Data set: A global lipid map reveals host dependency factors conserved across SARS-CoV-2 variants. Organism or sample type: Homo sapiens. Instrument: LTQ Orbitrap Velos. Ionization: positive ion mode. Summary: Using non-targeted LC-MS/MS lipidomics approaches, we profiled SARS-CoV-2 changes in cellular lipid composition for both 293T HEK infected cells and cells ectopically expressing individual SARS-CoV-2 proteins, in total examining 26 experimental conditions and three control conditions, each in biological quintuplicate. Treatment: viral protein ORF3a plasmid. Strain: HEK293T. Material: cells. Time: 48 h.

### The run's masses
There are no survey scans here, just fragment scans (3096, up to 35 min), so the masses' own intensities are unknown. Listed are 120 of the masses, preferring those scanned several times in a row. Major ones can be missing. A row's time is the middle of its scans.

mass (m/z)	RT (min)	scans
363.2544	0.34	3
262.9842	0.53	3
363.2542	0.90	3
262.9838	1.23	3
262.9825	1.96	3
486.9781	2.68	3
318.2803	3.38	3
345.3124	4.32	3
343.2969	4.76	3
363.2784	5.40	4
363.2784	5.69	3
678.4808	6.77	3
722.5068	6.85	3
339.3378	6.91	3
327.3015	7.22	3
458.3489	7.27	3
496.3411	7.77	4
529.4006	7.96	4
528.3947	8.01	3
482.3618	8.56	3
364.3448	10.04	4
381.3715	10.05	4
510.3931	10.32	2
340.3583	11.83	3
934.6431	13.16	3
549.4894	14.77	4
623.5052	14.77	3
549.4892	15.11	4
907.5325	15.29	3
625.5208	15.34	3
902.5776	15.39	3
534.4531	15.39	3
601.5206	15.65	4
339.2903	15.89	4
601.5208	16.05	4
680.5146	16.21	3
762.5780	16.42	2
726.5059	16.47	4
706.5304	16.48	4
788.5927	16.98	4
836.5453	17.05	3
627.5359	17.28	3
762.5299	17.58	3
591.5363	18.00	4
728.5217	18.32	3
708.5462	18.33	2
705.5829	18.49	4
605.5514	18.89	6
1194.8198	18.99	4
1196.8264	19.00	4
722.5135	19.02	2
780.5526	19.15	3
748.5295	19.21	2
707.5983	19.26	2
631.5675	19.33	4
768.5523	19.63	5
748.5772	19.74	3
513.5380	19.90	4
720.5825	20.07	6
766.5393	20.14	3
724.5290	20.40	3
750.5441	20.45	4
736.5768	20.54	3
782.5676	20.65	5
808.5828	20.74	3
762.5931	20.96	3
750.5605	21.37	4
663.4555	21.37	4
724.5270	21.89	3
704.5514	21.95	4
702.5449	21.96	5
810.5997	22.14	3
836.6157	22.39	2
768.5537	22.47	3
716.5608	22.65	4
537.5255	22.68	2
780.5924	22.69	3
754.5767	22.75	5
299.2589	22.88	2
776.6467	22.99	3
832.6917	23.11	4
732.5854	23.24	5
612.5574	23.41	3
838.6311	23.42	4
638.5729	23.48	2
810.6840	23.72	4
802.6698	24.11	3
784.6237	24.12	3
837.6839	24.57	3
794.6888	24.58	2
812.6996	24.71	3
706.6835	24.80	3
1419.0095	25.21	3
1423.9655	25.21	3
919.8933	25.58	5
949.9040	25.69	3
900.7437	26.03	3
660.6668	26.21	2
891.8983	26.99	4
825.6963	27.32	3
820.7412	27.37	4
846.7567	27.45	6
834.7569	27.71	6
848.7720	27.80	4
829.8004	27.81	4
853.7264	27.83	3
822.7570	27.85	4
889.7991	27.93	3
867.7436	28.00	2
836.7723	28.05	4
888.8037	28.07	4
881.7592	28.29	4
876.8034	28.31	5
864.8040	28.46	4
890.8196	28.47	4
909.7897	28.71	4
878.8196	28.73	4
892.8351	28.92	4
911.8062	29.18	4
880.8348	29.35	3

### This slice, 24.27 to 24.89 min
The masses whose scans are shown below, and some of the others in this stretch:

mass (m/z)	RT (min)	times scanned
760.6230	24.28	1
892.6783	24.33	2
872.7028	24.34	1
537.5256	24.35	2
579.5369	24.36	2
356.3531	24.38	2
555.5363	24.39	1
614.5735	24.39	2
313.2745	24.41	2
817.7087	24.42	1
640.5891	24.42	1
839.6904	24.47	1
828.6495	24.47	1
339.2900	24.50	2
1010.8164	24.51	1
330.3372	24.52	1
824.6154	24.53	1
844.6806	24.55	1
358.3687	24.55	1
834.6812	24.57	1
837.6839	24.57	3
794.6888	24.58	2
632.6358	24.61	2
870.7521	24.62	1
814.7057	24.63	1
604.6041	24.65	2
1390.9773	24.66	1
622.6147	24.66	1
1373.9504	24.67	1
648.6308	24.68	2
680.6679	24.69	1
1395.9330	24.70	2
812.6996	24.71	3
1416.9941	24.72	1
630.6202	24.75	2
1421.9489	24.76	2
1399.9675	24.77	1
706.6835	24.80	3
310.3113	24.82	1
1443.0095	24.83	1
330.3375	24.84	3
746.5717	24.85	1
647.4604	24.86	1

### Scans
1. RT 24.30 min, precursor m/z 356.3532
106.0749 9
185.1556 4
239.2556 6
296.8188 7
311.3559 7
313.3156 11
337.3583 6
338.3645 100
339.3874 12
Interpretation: Tentative composition C22H46NO2+. Much of the strong signal is not assigned to this ion.

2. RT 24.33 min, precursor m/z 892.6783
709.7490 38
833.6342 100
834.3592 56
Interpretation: The ion is C50H96NNaO8P+. A better scan would help confirm this.

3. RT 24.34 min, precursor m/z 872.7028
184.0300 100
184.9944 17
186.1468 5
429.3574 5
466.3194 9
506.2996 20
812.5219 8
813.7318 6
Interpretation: Tentative composition C50H97NO8P+. The selected precursor is its M+2 isotope peak.

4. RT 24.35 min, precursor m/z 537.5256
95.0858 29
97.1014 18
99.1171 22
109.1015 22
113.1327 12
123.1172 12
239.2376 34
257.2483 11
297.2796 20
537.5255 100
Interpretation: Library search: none. Tentative formulas, best first: C35H69O3+, score 0.88. The first would be C35H68O3 as [M+H]+. If C35H69O3+: fragments: 239.2376 C16H31O+, 109.1015 C8H13+, 99.1171 C7H15+, 95.0858 C7H11+.

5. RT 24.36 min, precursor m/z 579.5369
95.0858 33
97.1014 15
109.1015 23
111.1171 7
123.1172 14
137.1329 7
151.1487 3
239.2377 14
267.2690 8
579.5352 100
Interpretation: Fragments: 109.1015 C8H13+, 95.0858 C7H11+. Tentative composition C37H71O4+.

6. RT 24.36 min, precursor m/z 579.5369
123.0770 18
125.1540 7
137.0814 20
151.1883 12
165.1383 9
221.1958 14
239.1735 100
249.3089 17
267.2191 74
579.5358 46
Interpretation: The ion is C37H71O4+. A better scan would help confirm this.

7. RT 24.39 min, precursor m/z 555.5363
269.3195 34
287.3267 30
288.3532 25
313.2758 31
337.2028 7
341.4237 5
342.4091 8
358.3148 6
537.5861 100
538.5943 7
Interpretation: Tentative composition C35H71O4+. Another ion of the same compound would help confirm this. Much of the strong signal is not assigned to this ion.

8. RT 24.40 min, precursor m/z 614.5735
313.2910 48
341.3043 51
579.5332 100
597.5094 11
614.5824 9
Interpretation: Tentative composition C37H76NO5+. A better scan would help confirm this.

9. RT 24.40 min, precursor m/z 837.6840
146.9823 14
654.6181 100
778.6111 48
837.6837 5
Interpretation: Likely the lipid SM 42:1;O2 (C47H95N2O6P, [M+Na]+).

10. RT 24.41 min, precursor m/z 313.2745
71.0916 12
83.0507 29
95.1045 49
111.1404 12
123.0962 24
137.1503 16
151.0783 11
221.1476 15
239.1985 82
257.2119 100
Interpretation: Tentative composition C19H37O3+. May be an in-source fragment.

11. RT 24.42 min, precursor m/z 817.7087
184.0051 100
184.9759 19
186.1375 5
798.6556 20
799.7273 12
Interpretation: Tentative composition C47H96N2O6P+. The selected precursor is its M+2 isotope peak.

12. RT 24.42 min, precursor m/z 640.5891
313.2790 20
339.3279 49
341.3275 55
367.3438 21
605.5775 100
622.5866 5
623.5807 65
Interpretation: Likely the lipid Cer 39:1;O4 (C39H77NO5, [M+H]+).

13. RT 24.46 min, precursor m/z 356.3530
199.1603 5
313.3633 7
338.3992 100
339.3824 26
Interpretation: The ion is C22H46NO2+. A better scan would help confirm this. Much of the strong signal is not assigned to this ion.

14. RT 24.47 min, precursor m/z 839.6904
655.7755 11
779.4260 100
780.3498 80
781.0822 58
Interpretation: Tentative composition C47H95N2NaO6P+. The selected precursor is its M+2 isotope peak.

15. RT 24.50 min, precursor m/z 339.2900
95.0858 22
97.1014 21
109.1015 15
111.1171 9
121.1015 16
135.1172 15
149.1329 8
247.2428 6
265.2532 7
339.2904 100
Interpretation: Likely formula C21H40O4 ([M+H-H2O]+, ion C21H39O3+).

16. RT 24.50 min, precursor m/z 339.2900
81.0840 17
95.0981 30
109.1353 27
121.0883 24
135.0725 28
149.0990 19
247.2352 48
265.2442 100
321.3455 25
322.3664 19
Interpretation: Tentative composition C21H39O3+. A better scan would help confirm this. Much of the strong signal is not assigned to this ion.

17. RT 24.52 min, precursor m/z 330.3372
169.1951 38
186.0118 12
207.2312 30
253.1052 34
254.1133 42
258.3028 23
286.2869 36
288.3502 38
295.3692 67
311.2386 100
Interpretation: Likely formula C20H40O2 ([M+NH4]+, ion C20H44NO2+). Much of the strong signal is not assigned to this ion.

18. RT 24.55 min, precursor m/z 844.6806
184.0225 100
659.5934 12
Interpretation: Tentative composition C48H95NO8P+.

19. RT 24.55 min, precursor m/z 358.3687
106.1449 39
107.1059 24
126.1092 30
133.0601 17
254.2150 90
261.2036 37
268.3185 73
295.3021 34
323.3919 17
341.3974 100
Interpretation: Tentative composition C22H48NO2+.

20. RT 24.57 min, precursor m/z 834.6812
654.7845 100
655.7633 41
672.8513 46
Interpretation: Tentative composition C48H93NNaO8+. Another ion of the same compound would help confirm this.

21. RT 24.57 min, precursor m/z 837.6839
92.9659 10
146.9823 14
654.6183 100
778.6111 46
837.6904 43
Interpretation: Likely the lipid SM 42:1;O2 (C47H95N2O6P, [M+Na]+).

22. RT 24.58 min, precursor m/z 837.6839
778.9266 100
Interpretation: The ion is C47H95N2NaO6P+. A better scan would help confirm this.

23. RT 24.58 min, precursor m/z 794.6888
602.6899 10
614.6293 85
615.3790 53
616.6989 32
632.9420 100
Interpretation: Tentative composition C48H92NO7+. Much of the strong signal is not assigned to this ion.

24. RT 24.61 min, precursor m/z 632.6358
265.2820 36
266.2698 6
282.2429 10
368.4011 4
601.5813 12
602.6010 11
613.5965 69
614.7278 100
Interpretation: The ion is C42H82NO2+. A better scan would help confirm this. Much of the strong signal is not assigned to this ion.

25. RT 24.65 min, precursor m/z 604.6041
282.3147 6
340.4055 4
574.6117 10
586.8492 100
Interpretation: Reads as inorganic or metal-containing ion.

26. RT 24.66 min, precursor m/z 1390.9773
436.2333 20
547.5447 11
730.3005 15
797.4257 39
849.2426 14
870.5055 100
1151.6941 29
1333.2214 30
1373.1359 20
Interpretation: Tentative composition C75H142NO17P2+. A better scan would help confirm this.

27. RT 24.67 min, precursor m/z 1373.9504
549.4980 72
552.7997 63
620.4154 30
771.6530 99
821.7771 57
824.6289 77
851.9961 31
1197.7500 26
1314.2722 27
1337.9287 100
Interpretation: Tentative composition C75H139O17P2+. Another ion of the same compound would help confirm this. Much of the strong signal is not assigned to this ion.

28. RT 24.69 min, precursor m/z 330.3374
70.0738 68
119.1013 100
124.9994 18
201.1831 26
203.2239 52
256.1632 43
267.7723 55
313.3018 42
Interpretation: Tentative composition C20H44NO2+. Much of the strong signal is not assigned to this ion.

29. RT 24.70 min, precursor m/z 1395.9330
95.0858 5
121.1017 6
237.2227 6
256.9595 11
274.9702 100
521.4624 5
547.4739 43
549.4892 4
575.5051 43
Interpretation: Peaks explained: 274.9702 C3H10NaO9P2+, 256.9595 C3H8NaO8P2+, 237.2227 C16H29O+, 121.1017 C9H13+. Likely formula C75H138O17P2 ([M+Na]+, ion C75H138NaO17P2+). Likely class: Glycerophospholipids.

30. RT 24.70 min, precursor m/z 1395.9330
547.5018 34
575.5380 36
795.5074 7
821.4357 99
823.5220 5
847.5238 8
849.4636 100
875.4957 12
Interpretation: Tentative composition C75H138NaO17P2+. A better scan would help confirm this. Much of the strong signal is not assigned to this ion.

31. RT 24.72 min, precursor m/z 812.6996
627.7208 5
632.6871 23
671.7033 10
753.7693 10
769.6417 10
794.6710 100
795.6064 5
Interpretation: Tentative composition C48H94NO8+. Much of the strong signal is not assigned to this ion.

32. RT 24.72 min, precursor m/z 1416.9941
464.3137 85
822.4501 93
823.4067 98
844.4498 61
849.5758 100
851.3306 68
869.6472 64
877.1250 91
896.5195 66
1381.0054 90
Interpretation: Tentative composition C77H144NO17P2+. Much of the strong signal is not assigned to this ion.

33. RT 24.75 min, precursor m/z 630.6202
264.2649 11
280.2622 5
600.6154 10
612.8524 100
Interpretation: The ion is C42H80NO2+. A better scan would help confirm this. Much of the strong signal is not assigned to this ion.

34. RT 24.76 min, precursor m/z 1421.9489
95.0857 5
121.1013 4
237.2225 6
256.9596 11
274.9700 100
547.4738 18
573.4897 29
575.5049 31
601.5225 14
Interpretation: A weak lead: CL 68:5, C77H140O17P2, [M+Na]+. Another ion of the same compound would help confirm this.

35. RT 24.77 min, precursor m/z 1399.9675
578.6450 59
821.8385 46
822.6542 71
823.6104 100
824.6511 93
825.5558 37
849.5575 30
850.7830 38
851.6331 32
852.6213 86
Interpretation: Elutes with scan 34, and together they fit one molecule, C77H140O17P2, as [M+Na]+ there and [M+H]+ here. The ion is then C77H141O17P2+.

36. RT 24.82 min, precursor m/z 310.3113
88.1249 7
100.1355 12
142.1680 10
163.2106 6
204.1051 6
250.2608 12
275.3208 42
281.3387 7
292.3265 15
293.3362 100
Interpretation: The ion is C20H40NO+. A better scan would help confirm this. Much of the strong signal is not assigned to this ion.

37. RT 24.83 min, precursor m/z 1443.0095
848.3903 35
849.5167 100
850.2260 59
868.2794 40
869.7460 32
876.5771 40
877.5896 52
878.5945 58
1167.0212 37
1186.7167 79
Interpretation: Tentative composition C79H146NO17P2+. Much of the strong signal is not assigned to this ion.

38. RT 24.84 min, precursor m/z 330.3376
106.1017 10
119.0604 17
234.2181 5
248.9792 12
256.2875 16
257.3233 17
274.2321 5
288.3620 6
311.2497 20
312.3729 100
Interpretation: The ion is C20H44NO2+. Much of the strong signal is not assigned to this ion.

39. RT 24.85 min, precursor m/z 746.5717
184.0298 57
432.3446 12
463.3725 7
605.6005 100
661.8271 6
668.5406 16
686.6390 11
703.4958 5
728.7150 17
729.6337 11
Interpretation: Tentative composition C41H81NO8P+. A better scan would help confirm this.

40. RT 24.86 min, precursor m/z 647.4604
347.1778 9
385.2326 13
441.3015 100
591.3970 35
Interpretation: The ion is C42H64O3P+. A better scan would help confirm this. Much of the strong signal is not assigned to this ion.

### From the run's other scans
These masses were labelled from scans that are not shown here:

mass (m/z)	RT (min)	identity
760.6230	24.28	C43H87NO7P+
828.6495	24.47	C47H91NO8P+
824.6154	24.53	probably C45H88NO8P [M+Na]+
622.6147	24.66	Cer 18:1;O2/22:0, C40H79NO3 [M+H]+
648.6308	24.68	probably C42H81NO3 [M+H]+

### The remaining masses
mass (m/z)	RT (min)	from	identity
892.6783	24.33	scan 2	probably C50H96NNaO8P+
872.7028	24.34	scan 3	perhaps an isotope peak of C50H97NO8P+
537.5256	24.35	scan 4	no label
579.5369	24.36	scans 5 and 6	tentatively C37H71O4+
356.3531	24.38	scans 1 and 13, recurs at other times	tentatively C22H46NO2+ (the spectrum may be mixed) (perhaps background, or a peak's tail)
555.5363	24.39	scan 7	tentatively C35H71O4+ (the spectrum may be mixed)
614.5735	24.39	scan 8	tentatively C37H76NO5+
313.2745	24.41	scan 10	tentatively C19H37O3+
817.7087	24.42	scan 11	perhaps an isotope peak of C47H96N2O6P+
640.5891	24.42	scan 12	likely Cer 39:1;O4, C39H77NO5 [M+H]+
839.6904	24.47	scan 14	perhaps an isotope peak of C47H95N2NaO6P+
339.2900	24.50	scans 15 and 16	probably C21H40O4 [M+H-H2O]+
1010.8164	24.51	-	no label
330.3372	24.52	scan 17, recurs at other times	probably C20H40O2 [M+NH4]+ (the spectrum may be mixed) (perhaps background, or a peak's tail)
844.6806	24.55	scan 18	tentatively C48H95NO8P+
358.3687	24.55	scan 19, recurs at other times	tentatively C22H48NO2+ (perhaps background, or a peak's tail)
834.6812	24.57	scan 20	tentatively C48H93NNaO8+
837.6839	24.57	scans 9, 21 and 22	likely SM 42:1;O2, C47H95N2O6P [M+Na]+
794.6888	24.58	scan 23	tentatively C48H92NO7+ (the spectrum may be mixed)
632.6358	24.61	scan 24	probably C42H82NO2+ (the spectrum may be mixed)
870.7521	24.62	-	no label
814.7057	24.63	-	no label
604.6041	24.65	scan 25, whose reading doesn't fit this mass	no label
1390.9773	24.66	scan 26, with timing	probably [M+NH4]+ of the molecule that gives 1395.9330 (C75H138O17P2)
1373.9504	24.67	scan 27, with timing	probably [M+H]+ of the molecule that gives 1395.9330 (C75H138O17P2)
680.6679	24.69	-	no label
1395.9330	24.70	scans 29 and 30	probably C75H138O17P2 [M+Na]+
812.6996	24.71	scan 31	tentatively C48H94NO8+ (the spectrum may be mixed)
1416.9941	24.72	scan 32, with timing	probably [M+NH4]+ of the molecule that gives 1421.9489 (tentatively CL 68:5)
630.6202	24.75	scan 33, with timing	probably [M+H-H2O]+ of the molecule that gives 648.6308 (C42H81NO3)
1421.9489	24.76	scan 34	tentatively CL 68:5, C77H140O17P2 [M+Na]+
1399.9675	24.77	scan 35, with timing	probably [M+H]+ of the molecule that gives 1421.9489 (tentatively CL 68:5)
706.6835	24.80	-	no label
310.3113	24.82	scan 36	probably C20H40NO+ (the spectrum may be mixed)
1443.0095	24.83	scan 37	tentatively C79H146NO17P2+ (the spectrum may be mixed)
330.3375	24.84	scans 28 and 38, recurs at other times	tentatively C20H44NO2+ (the spectrum may be mixed) (perhaps background, or a peak's tail)
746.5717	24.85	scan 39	tentatively C41H81NO8P+
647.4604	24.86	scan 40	probably C42H64O3P+ (the spectrum may be mixed)

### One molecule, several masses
- At 24.68 min, 2 masses probably come from one molecule, C42H81NO3: 648.6308 [M+H]+ and 630.6202 [M+H-H2O]+.
- At 24.70 min, 3 masses probably come from one molecule, C75H138O17P2: 1395.9330 [M+Na]+, 1373.9504 [M+H]+ and 1390.9773 [M+NH4]+.
- At 24.76 min, 3 masses probably come from one molecule, tentatively CL 68:5 (C77H140O17P2): 1421.9489 [M+Na]+, 1399.9675 [M+H]+ and 1416.9941 [M+NH4]+.